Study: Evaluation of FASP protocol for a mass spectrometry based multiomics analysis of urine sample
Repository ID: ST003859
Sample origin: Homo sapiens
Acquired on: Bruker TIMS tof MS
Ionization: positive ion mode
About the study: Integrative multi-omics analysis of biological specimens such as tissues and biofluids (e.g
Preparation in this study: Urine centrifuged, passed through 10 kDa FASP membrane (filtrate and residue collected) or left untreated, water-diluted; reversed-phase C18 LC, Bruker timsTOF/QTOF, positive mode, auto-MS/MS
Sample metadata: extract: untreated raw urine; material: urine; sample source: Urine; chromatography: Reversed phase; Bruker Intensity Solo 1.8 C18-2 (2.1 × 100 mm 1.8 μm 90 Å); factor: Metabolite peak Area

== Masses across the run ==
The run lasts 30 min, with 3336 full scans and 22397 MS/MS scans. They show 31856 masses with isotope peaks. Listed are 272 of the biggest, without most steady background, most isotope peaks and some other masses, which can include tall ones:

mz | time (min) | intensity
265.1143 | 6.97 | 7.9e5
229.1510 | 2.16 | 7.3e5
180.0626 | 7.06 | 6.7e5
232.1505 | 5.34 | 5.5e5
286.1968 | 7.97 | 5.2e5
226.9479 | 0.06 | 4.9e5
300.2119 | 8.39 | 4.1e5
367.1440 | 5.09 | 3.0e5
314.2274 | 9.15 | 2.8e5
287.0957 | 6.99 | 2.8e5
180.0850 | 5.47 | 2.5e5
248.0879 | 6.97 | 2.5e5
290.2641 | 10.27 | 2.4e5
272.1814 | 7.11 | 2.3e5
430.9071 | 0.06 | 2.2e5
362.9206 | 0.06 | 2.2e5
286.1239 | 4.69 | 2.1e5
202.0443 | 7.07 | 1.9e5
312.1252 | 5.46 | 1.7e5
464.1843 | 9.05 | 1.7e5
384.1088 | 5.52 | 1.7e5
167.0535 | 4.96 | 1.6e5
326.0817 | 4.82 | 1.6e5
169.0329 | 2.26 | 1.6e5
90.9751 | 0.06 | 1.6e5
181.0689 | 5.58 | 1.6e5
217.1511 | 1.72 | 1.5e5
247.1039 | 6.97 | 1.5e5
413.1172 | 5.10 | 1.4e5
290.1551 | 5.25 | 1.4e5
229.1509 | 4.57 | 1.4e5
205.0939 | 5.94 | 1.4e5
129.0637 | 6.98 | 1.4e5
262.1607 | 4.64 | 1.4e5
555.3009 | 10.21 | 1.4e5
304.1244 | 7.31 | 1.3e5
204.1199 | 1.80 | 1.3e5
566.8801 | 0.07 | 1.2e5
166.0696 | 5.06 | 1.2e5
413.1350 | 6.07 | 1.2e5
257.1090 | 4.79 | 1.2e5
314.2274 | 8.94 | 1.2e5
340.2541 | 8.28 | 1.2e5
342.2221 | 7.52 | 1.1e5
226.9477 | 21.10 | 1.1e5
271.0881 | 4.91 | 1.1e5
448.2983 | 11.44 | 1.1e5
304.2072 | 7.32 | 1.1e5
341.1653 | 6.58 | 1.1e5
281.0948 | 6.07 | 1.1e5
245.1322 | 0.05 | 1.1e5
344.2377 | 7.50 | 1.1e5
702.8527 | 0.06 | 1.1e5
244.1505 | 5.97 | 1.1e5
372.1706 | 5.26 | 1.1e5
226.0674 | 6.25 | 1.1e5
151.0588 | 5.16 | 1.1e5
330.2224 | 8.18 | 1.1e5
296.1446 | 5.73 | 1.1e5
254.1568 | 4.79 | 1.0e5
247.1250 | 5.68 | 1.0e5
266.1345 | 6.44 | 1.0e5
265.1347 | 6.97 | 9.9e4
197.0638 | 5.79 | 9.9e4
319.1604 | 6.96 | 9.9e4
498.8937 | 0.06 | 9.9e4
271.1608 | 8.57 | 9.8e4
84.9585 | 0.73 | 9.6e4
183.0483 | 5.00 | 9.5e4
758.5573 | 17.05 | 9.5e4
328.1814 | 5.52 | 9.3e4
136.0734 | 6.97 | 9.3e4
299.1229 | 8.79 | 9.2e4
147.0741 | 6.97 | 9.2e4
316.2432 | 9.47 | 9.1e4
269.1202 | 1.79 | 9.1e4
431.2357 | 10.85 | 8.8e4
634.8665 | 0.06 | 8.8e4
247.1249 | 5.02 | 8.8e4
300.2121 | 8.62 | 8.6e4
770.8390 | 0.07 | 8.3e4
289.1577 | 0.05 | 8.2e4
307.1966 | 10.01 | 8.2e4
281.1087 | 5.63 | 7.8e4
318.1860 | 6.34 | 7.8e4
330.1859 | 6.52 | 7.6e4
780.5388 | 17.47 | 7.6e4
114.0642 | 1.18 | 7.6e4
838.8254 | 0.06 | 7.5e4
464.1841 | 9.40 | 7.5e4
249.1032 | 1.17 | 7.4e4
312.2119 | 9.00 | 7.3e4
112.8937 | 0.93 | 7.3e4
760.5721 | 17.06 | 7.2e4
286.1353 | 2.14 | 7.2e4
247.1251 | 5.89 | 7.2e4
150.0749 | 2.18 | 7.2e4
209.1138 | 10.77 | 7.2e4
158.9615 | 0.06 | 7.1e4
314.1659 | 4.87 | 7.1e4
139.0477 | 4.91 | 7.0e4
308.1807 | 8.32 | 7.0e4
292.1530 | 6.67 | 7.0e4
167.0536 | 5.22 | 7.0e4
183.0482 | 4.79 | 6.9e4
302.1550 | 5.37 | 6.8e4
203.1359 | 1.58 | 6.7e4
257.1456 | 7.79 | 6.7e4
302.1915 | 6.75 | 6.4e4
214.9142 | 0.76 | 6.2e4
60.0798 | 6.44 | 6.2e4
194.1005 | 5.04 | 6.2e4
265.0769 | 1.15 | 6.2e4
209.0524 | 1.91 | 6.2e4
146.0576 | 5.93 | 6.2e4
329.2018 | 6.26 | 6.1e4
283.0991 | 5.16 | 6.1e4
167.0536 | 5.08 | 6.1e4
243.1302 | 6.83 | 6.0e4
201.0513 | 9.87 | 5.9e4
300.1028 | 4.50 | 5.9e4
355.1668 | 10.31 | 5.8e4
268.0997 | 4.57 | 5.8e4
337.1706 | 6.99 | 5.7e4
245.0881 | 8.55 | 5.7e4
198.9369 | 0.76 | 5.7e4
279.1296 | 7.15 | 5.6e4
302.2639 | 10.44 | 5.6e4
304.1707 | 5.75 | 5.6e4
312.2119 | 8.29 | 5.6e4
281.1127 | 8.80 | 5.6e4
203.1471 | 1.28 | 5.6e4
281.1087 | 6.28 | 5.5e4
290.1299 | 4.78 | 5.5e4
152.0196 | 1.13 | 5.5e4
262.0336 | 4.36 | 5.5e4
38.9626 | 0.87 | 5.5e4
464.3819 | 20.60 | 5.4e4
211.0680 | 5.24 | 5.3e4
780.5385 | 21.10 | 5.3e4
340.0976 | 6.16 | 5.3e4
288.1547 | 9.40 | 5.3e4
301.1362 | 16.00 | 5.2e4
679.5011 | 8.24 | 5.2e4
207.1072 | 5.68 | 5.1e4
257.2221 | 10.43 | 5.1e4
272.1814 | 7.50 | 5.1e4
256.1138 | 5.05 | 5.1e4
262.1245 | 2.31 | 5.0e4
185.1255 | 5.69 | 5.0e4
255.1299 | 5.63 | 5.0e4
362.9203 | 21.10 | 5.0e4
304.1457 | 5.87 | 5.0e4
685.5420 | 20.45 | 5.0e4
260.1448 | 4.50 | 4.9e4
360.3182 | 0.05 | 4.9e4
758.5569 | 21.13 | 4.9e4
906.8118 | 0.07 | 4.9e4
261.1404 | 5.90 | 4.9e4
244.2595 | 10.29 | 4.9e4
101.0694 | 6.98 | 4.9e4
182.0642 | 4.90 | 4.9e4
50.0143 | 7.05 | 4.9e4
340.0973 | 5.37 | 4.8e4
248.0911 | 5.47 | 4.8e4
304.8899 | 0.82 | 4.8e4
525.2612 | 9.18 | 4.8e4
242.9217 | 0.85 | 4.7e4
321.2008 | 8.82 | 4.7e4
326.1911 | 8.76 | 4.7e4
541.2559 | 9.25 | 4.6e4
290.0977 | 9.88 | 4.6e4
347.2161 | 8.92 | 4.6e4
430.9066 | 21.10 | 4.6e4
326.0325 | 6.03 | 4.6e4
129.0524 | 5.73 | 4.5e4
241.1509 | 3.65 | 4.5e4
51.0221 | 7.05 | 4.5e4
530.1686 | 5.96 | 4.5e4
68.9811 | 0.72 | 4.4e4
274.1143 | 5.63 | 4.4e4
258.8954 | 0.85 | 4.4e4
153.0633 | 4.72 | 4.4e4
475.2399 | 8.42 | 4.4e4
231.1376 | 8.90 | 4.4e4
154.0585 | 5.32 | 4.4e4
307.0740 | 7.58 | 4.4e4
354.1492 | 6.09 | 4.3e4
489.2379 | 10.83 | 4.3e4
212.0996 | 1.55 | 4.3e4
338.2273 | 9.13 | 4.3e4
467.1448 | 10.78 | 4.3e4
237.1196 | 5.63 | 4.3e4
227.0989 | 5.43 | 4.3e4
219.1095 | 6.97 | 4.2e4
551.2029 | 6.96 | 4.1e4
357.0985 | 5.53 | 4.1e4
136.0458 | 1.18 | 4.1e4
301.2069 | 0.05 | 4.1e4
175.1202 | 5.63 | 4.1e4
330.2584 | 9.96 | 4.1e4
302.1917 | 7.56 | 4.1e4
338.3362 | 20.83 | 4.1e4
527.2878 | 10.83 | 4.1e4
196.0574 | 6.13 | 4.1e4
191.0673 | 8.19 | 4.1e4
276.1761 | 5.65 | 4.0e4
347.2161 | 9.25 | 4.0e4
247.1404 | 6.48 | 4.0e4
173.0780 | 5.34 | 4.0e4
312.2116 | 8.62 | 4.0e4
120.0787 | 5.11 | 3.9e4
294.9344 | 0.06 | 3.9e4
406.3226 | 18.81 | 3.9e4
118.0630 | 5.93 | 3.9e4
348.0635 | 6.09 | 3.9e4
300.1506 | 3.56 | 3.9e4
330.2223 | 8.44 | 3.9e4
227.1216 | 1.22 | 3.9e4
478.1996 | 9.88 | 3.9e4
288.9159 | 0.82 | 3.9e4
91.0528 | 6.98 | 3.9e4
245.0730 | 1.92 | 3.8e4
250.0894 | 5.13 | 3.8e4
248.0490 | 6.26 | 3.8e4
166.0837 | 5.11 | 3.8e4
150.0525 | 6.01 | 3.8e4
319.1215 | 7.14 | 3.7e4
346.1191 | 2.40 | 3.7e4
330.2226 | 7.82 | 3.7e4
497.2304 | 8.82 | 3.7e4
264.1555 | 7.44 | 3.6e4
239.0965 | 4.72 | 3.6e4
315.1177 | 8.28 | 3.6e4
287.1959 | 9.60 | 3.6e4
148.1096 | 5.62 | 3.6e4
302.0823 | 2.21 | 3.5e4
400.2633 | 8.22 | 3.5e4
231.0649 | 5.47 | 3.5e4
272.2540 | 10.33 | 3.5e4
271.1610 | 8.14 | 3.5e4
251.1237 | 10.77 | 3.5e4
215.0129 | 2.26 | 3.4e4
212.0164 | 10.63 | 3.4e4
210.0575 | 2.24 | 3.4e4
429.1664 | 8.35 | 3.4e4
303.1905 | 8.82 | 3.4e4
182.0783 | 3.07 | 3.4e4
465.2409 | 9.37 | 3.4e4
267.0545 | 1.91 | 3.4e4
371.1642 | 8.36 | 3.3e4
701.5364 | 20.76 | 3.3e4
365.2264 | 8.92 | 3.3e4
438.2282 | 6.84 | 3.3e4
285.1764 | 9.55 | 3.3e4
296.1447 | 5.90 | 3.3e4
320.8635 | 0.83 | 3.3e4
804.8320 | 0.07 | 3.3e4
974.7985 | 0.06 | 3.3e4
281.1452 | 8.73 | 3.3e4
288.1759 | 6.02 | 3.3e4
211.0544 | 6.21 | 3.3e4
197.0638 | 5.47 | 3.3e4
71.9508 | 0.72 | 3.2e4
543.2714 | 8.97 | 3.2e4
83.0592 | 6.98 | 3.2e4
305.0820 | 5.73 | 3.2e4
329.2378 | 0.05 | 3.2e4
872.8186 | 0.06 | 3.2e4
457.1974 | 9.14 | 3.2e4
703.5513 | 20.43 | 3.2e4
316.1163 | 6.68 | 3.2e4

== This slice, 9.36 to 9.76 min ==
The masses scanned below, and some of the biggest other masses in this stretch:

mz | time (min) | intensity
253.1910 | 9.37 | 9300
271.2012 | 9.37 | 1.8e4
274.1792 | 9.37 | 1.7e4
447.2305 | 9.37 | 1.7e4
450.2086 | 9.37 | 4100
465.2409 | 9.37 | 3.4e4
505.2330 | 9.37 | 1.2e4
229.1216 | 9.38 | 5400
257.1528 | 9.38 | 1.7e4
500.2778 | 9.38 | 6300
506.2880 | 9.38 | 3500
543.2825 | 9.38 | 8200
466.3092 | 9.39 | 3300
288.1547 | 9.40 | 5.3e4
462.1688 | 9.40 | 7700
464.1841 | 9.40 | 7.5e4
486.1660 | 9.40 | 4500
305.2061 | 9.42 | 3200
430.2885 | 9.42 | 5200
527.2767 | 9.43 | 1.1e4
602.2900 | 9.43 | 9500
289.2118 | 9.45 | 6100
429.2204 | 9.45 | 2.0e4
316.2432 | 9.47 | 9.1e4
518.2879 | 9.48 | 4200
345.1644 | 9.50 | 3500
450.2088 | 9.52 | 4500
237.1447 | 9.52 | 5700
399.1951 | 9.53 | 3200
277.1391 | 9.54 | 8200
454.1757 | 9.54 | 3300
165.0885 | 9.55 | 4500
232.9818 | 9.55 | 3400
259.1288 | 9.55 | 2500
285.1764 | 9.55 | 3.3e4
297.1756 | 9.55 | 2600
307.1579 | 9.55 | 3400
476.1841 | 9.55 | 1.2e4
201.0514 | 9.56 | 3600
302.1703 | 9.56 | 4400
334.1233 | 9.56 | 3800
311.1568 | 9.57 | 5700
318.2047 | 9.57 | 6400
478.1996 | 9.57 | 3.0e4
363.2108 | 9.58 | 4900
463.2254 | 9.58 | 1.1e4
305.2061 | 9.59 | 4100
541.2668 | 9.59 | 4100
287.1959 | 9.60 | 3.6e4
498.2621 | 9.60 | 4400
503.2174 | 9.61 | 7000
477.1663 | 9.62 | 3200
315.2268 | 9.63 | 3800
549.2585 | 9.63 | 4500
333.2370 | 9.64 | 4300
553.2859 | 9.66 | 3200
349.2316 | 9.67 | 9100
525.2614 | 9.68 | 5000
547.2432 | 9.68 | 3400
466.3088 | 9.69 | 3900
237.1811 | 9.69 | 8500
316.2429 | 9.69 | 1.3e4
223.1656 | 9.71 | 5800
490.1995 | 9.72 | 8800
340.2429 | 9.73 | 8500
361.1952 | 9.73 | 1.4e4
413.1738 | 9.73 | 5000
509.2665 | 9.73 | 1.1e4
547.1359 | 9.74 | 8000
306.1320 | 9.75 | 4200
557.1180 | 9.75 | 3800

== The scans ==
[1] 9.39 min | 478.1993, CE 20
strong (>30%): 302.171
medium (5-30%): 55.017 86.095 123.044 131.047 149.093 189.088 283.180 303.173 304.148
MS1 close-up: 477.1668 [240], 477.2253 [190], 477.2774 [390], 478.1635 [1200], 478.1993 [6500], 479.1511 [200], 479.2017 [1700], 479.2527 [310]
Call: Mass differences fit C6H8O6 to 302.171. C24H32NO9+; most likely C24H31NO9 as [M+H]+. No structure assigned. This scan alone may not settle the call. Confidence 0.79.

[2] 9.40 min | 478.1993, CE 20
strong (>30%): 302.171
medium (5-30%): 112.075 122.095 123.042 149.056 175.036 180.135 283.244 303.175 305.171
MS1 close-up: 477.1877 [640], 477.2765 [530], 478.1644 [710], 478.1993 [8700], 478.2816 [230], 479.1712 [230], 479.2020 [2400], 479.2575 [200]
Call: Mass differences fit C6H8O6 to 302.171. C24H32NO9+; most likely C24H31NO9 as [M+H]+. No structure assigned. This scan alone may not settle the call. Confidence 0.77.

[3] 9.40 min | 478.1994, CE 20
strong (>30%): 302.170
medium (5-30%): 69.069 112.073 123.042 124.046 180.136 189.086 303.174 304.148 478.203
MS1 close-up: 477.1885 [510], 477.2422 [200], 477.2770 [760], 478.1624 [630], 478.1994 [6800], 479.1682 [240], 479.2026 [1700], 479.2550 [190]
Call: Mass differences fit C6H8O6 to 302.170. Ion formula probably C24H32NO9+. This scan alone may not settle the call. Confidence 0.88.

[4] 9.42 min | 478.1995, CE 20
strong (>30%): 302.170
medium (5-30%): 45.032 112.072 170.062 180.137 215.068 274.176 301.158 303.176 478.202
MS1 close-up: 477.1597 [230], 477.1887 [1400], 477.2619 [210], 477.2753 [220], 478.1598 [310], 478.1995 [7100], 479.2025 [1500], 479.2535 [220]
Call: Mass differences fit C6H8O6 to 302.170. The ion is C24H32NO9+. This scan alone may not settle the call. Confidence 0.91.

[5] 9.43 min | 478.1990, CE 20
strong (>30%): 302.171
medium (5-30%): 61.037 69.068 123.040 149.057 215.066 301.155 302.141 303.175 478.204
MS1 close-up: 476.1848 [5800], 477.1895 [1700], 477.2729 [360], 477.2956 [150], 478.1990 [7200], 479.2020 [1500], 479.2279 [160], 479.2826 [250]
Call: Mass differences fit C6H8O6 to 302.171. The ion is C24H32NO9+. This scan alone may not settle the call. Confidence 0.92.

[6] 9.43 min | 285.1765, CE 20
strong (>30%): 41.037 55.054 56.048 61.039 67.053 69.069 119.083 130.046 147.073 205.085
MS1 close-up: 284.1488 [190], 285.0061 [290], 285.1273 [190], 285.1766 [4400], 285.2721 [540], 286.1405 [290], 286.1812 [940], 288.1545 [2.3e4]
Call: C14H25N2O4+; most likely C14H24N2O4 as [M+H]+. No structure assigned. Confidence 0.72. Likely class: Carboxylic acids and derivatives. This scan alone may not settle the call.

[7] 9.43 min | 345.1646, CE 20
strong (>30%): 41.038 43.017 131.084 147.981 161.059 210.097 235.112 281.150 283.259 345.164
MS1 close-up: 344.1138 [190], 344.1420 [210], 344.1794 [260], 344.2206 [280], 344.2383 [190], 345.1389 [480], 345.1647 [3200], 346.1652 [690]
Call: Mass differences fit CH2O2 + H2O to 281.150. Fragments with one fitting formula: 43.017 C2H3O+, 41.038 C3H5+. No formula scored well. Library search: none.

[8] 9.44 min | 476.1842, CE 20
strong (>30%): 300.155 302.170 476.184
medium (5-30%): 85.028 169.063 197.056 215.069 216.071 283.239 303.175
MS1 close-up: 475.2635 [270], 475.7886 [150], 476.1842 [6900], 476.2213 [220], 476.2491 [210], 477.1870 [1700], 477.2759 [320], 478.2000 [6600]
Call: Mass differences fit C6H8O6 to 300.155. Formula candidates: C22H31NNaO9+, score 0.12. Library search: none.

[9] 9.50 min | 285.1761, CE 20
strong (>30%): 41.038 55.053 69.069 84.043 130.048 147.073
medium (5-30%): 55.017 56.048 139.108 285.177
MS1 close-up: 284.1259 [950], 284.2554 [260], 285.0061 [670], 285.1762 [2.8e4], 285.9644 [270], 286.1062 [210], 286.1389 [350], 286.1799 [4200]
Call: C14H25N2O4+; most likely C14H24N2O4 as [M+H]+. No structure assigned. Confidence 0.76. Likely class: Carboxylic acids and derivatives.

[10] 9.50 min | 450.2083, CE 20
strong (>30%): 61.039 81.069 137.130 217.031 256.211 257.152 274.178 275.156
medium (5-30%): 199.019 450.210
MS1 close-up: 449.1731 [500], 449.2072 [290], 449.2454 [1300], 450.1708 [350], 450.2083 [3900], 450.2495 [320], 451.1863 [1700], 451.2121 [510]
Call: Mass differences fit C6H8O6 to 274.178. No formula scored well. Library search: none.

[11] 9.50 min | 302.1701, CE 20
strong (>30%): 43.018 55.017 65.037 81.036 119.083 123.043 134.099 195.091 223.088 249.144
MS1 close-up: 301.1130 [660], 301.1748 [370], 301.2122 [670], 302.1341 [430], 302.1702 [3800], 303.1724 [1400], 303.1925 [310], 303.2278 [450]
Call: Comes out with scan 1, which has this ion among its fragments, so it may be a piece formed before the scan. Without that clue: Ion formula probably C18H24NO3+. This scan alone may not settle the call.

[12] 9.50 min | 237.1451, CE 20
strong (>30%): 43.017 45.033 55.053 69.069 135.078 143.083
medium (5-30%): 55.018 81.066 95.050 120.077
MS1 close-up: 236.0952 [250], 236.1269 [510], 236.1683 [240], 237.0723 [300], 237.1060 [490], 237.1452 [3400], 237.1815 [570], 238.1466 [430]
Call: The ion is C14H21O3+. This scan alone may not settle the call. Confidence 0.96.

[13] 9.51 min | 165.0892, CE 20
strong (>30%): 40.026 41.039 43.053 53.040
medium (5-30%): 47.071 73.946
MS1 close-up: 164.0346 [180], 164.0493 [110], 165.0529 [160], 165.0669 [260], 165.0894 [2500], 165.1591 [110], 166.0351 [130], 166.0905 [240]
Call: The ion is C10H13O2+. This scan alone may not settle the call. Confidence 0.98.
Structure candidates for C10H12O2 [M+H]+, most likely first:
  0.25 CC1=C2CCC(C)C=C2OC1=O
  0.03 3,7-dimethyl-5,6-dihydro-4H-1-benzofuran-2-one, CC1=C2OC(=O)C(C)=C2CCC1
  0.72 none of these

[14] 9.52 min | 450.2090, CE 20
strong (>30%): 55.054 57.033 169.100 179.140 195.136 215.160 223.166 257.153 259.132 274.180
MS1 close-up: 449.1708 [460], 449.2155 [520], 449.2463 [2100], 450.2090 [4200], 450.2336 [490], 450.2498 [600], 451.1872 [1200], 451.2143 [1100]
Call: Mass differences fit C6H8O6 to 274.180. Fragments with one fitting formula: 57.033 C3H5O+, 55.054 C4H7+. No formula scored well. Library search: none.

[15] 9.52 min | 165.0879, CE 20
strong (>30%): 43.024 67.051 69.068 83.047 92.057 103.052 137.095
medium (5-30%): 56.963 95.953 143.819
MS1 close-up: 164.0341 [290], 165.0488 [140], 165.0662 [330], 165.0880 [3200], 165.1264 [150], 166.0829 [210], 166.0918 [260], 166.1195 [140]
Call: The ion is C10H13O2+. This scan alone may not settle the call. Some main peaks are unassigned, so the spectrum may be mixed.

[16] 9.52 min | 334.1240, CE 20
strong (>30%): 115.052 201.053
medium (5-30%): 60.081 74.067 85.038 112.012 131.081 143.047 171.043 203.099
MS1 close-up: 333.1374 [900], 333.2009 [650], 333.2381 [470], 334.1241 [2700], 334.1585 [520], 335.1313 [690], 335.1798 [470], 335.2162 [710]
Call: Ion formula probably C17H20NO6+. This scan alone may not settle the call. Confidence 0.78.

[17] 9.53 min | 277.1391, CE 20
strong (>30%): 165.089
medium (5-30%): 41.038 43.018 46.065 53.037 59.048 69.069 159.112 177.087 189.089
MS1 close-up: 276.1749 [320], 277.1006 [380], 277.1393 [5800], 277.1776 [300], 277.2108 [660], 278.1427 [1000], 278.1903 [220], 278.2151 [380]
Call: Fragments with one fitting formula: 69.069 C5H9+, 59.048 C3H7O+, 46.065 C2H8N+, 43.018 C2H3O+, 41.038 C3H5+. No formula scored well. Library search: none.

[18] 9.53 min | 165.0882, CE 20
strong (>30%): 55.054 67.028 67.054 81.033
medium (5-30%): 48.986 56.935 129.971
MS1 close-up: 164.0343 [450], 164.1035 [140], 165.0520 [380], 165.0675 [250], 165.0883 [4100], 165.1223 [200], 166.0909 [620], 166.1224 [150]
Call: The ion is C10H13O2+. This scan alone may not settle the call. Confidence 0.96.
Structure candidates for C10H12O2 [M+H]+, most likely first:
  0.25 CC1=C2CCC(C)C=C2OC1=O
  0.03 3,7-dimethyl-5,6-dihydro-4H-1-benzofuran-2-one, CC1=C2OC(=O)C(C)=C2CCC1
  0.72 none of these

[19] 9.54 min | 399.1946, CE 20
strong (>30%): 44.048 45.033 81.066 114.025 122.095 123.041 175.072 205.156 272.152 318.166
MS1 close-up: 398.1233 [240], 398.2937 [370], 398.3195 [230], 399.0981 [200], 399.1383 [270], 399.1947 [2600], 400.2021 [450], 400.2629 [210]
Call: Fragments with one fitting formula: 45.033 C2H5O+, 44.048 C2H6N+. No formula scored well. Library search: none.

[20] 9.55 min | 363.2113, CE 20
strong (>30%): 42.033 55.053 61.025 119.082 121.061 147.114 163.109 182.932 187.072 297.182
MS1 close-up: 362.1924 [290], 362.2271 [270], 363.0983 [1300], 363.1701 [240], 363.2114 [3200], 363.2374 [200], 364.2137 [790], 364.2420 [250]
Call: Ion formula probably C21H31O5+. This scan alone may not settle the call. Some main peaks are unassigned, so the spectrum may be mixed.

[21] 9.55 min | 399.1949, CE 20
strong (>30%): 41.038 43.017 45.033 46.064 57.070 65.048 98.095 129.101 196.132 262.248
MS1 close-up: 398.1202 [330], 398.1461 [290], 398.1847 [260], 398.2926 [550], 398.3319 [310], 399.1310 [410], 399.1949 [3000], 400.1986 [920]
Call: Fragments with one fitting formula: 98.095 C6H12N+, 46.064 C2H8N+, 45.033 C2H5O+, 43.017 C2H3O+, 41.038 C3H5+. No formula scored well. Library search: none.

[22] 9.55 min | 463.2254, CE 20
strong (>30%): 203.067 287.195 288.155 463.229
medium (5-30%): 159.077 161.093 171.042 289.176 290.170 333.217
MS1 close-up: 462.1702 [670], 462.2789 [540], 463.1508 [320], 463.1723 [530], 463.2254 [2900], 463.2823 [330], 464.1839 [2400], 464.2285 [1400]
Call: Mass differences fit C6H8O6 to 287.195. Ion formula probably C25H35O8+. This scan alone may not settle the call. Confidence 0.80.
Structure candidates for C25H34O8 [M+H]+, most likely first:
  0.15 CC12CCC3C(CC=C4C=C(OC5OC(C(=O)O)C(O)C(O)C5O)CCC43C)C1CCC2=O
  0.85 none of these

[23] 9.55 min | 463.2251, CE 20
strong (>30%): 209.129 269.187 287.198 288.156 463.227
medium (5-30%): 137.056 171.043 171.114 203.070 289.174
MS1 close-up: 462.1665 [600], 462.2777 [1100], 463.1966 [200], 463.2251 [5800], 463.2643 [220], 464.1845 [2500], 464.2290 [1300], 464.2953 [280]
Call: Mass differences fit C6H8O6 to 287.198. Ion formula probably C25H35O8+. This scan alone may not settle the call. Confidence 0.80.
Structure candidates for C25H34O8 [M+H]+, most likely first:
  0.15 CC12CCC3C(CC=C4C=C(OC5OC(C(=O)O)C(O)C(O)C5O)CCC43C)C1CCC2=O
  0.85 none of these

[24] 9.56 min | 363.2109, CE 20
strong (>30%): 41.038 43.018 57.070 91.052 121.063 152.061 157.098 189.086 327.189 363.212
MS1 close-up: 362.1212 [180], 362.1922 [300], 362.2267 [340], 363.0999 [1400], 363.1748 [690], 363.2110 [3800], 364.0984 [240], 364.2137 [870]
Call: Mass differences fit 2 H2O to 327.189. Ion formula probably C21H31O5+. This scan alone may not settle the call. Some main peaks are unassigned, so the spectrum may be mixed.

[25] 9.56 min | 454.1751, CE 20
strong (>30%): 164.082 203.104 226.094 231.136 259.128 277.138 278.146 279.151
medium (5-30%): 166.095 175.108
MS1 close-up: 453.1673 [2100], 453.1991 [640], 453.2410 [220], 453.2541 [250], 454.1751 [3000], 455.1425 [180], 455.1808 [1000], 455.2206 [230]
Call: Mass differences fit C6H8O6 to 278.146. No formula scored well. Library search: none.

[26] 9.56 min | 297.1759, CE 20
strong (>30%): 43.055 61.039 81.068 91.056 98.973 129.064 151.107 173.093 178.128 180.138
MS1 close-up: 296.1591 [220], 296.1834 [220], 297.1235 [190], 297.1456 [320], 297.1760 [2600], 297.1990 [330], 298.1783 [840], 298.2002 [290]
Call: Fragments with one fitting formula: 43.055 C3H7+. Formula candidates: C13H26N2NaO4+, score 0.09. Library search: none.

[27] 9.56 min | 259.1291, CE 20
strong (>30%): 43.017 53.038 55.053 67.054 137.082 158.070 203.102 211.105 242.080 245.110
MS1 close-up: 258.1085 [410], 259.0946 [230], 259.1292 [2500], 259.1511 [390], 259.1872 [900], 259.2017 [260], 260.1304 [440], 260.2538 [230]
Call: The ion is C14H20NaO3+. This ion alone may not settle the call. Confidence 0.96.

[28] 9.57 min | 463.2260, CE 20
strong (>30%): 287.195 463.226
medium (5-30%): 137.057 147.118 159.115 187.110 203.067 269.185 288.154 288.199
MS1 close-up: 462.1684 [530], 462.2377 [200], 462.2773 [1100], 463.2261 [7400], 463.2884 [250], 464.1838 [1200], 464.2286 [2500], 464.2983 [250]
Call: Mass differences fit C6H8O6 to 287.195. Ion formula probably C25H35O8+. This scan alone may not settle the call.

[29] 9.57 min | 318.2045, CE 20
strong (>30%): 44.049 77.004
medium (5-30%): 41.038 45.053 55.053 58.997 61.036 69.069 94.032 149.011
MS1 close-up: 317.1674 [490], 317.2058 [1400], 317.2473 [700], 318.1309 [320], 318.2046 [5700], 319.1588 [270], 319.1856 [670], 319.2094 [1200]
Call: Assigned ions: 69.069 C5H9+, 55.053 C4H7+, 44.049 C2H6N+, 41.038 C3H5+. Ion formula probably C19H28NO3+. Confidence 0.68.

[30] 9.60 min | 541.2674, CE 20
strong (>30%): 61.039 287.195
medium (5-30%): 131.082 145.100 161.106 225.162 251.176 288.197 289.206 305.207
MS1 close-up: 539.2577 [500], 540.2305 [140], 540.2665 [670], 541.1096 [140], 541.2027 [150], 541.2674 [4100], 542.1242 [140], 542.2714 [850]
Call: No formula scored well. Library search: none.

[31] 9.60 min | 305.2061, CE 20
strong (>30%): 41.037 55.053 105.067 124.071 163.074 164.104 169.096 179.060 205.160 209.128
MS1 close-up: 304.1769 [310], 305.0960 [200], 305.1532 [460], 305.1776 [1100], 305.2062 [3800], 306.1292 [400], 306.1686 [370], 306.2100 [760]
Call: The ion is C19H29O3+. This scan alone may not settle the call. Some main peaks are unassigned, so the spectrum may be mixed.

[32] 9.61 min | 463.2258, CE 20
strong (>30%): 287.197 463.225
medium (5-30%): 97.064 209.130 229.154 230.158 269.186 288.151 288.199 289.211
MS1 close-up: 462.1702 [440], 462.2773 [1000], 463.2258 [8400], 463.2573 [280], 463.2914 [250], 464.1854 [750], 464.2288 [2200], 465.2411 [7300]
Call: Mass differences fit C6H8O6 to 287.197. Ion formula probably C25H35O8+. This scan alone may not settle the call. Confidence 0.79.

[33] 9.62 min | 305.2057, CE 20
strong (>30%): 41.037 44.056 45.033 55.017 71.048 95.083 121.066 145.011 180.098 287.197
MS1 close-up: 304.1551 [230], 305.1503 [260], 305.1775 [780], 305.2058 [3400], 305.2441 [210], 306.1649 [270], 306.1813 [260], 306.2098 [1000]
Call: Mass differences fit H2O to 287.197. Ion formula probably C19H29O3+. This scan alone may not settle the call.

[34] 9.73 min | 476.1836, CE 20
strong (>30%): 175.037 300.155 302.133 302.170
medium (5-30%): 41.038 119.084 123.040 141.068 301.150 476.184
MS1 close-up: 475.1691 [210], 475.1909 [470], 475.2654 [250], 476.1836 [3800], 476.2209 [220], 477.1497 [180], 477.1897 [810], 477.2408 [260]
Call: Mass differences fit C6H8O6 to 300.155. Fragments with one fitting formula: 41.038 C3H5+. Formula candidates: C19H30N3O11+, score 0.11. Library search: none.

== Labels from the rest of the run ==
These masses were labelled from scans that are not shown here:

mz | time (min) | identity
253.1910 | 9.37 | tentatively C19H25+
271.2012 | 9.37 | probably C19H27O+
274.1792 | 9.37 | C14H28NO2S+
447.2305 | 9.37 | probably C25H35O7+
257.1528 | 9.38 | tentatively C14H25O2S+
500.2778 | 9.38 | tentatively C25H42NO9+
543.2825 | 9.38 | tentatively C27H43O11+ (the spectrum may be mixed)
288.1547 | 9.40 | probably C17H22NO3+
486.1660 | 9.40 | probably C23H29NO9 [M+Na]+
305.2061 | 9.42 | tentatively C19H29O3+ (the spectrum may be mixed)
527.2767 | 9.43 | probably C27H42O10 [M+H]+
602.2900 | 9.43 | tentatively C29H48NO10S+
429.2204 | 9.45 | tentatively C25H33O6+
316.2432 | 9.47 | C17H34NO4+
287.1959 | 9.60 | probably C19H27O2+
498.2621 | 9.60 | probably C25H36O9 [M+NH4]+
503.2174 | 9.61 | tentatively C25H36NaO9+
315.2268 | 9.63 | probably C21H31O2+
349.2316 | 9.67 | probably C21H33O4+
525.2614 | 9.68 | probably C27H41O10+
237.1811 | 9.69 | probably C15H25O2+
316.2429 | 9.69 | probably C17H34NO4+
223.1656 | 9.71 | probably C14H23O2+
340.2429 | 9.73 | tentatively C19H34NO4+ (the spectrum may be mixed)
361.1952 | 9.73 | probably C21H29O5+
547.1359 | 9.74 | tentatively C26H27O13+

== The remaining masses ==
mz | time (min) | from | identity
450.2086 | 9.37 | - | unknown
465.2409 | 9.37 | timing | probably [M+H-H2O]+ of the molecule that gives 500.2778 (tentatively C25H38O9)
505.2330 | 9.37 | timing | probably [M+Na]+ of the molecule that gives 500.2778 (tentatively C25H38O9)
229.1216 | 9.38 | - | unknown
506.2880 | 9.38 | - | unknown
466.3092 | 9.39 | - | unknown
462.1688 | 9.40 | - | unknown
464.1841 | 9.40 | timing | probably [M+H]+ of the molecule that gives 486.1660 (C23H29NO9)
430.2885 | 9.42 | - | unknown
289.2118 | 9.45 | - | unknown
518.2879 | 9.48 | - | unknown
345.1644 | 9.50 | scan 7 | unknown
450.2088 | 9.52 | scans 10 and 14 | unknown
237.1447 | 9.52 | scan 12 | probably C14H21O3+
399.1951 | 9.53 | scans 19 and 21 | unknown
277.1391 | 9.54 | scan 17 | unknown
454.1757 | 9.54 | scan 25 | unknown
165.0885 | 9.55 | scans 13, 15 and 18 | probably C10H13O2+
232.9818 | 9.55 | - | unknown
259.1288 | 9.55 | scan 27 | probably C14H20NaO3+
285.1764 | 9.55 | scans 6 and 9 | probably C14H24N2O4 [M+H]+
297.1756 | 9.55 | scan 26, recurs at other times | unknown (perhaps background, or a peak's tail)
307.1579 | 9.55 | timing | probably [M+Na]+ of the molecule that gives 285.1764 (C14H24N2O4)
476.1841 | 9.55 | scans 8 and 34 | unknown
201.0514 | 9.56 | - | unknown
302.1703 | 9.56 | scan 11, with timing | C18H24NO3+, probably an in-source fragment of the molecule that gives 478.1996 (C24H31NO9)
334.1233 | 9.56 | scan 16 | tentatively C17H20NO6+
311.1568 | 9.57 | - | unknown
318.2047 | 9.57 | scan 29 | tentatively C19H28NO3+
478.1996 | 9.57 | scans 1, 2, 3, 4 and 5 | probably C24H31NO9 [M+H]+
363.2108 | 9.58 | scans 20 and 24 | tentatively C21H31O5+ (the spectrum may be mixed)
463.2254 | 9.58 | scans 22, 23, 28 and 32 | tentatively C25H35O8+
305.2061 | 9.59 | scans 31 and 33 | probably C19H29O3+ (the spectrum may be mixed)
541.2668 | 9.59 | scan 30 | unknown
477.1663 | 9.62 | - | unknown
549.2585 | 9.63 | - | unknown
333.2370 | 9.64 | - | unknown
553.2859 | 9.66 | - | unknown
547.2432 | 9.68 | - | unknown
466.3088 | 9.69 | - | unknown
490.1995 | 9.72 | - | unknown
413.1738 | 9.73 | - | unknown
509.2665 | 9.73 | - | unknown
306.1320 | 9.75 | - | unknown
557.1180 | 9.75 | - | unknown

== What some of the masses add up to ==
- At 9.38 min, 3 masses probably come from one molecule, C25H38O9: 500.2778 [M+NH4]+, 505.2330 [M+Na]+ and 465.2409 [M+H-H2O]+.
- At 9.40 min, 2 masses probably come from one molecule, C23H29NO9: 486.1660 [M+Na]+ and 464.1841 [M+H]+.
- At 9.55 min, 2 masses probably come from one molecule, C14H24N2O4: 285.1764 [M+H]+ and 307.1579 [M+Na]+.
- At 9.57 min, 2 masses probably come from one molecule, C24H31NO9: 478.1996 [M+H]+ and 302.1703 fragment.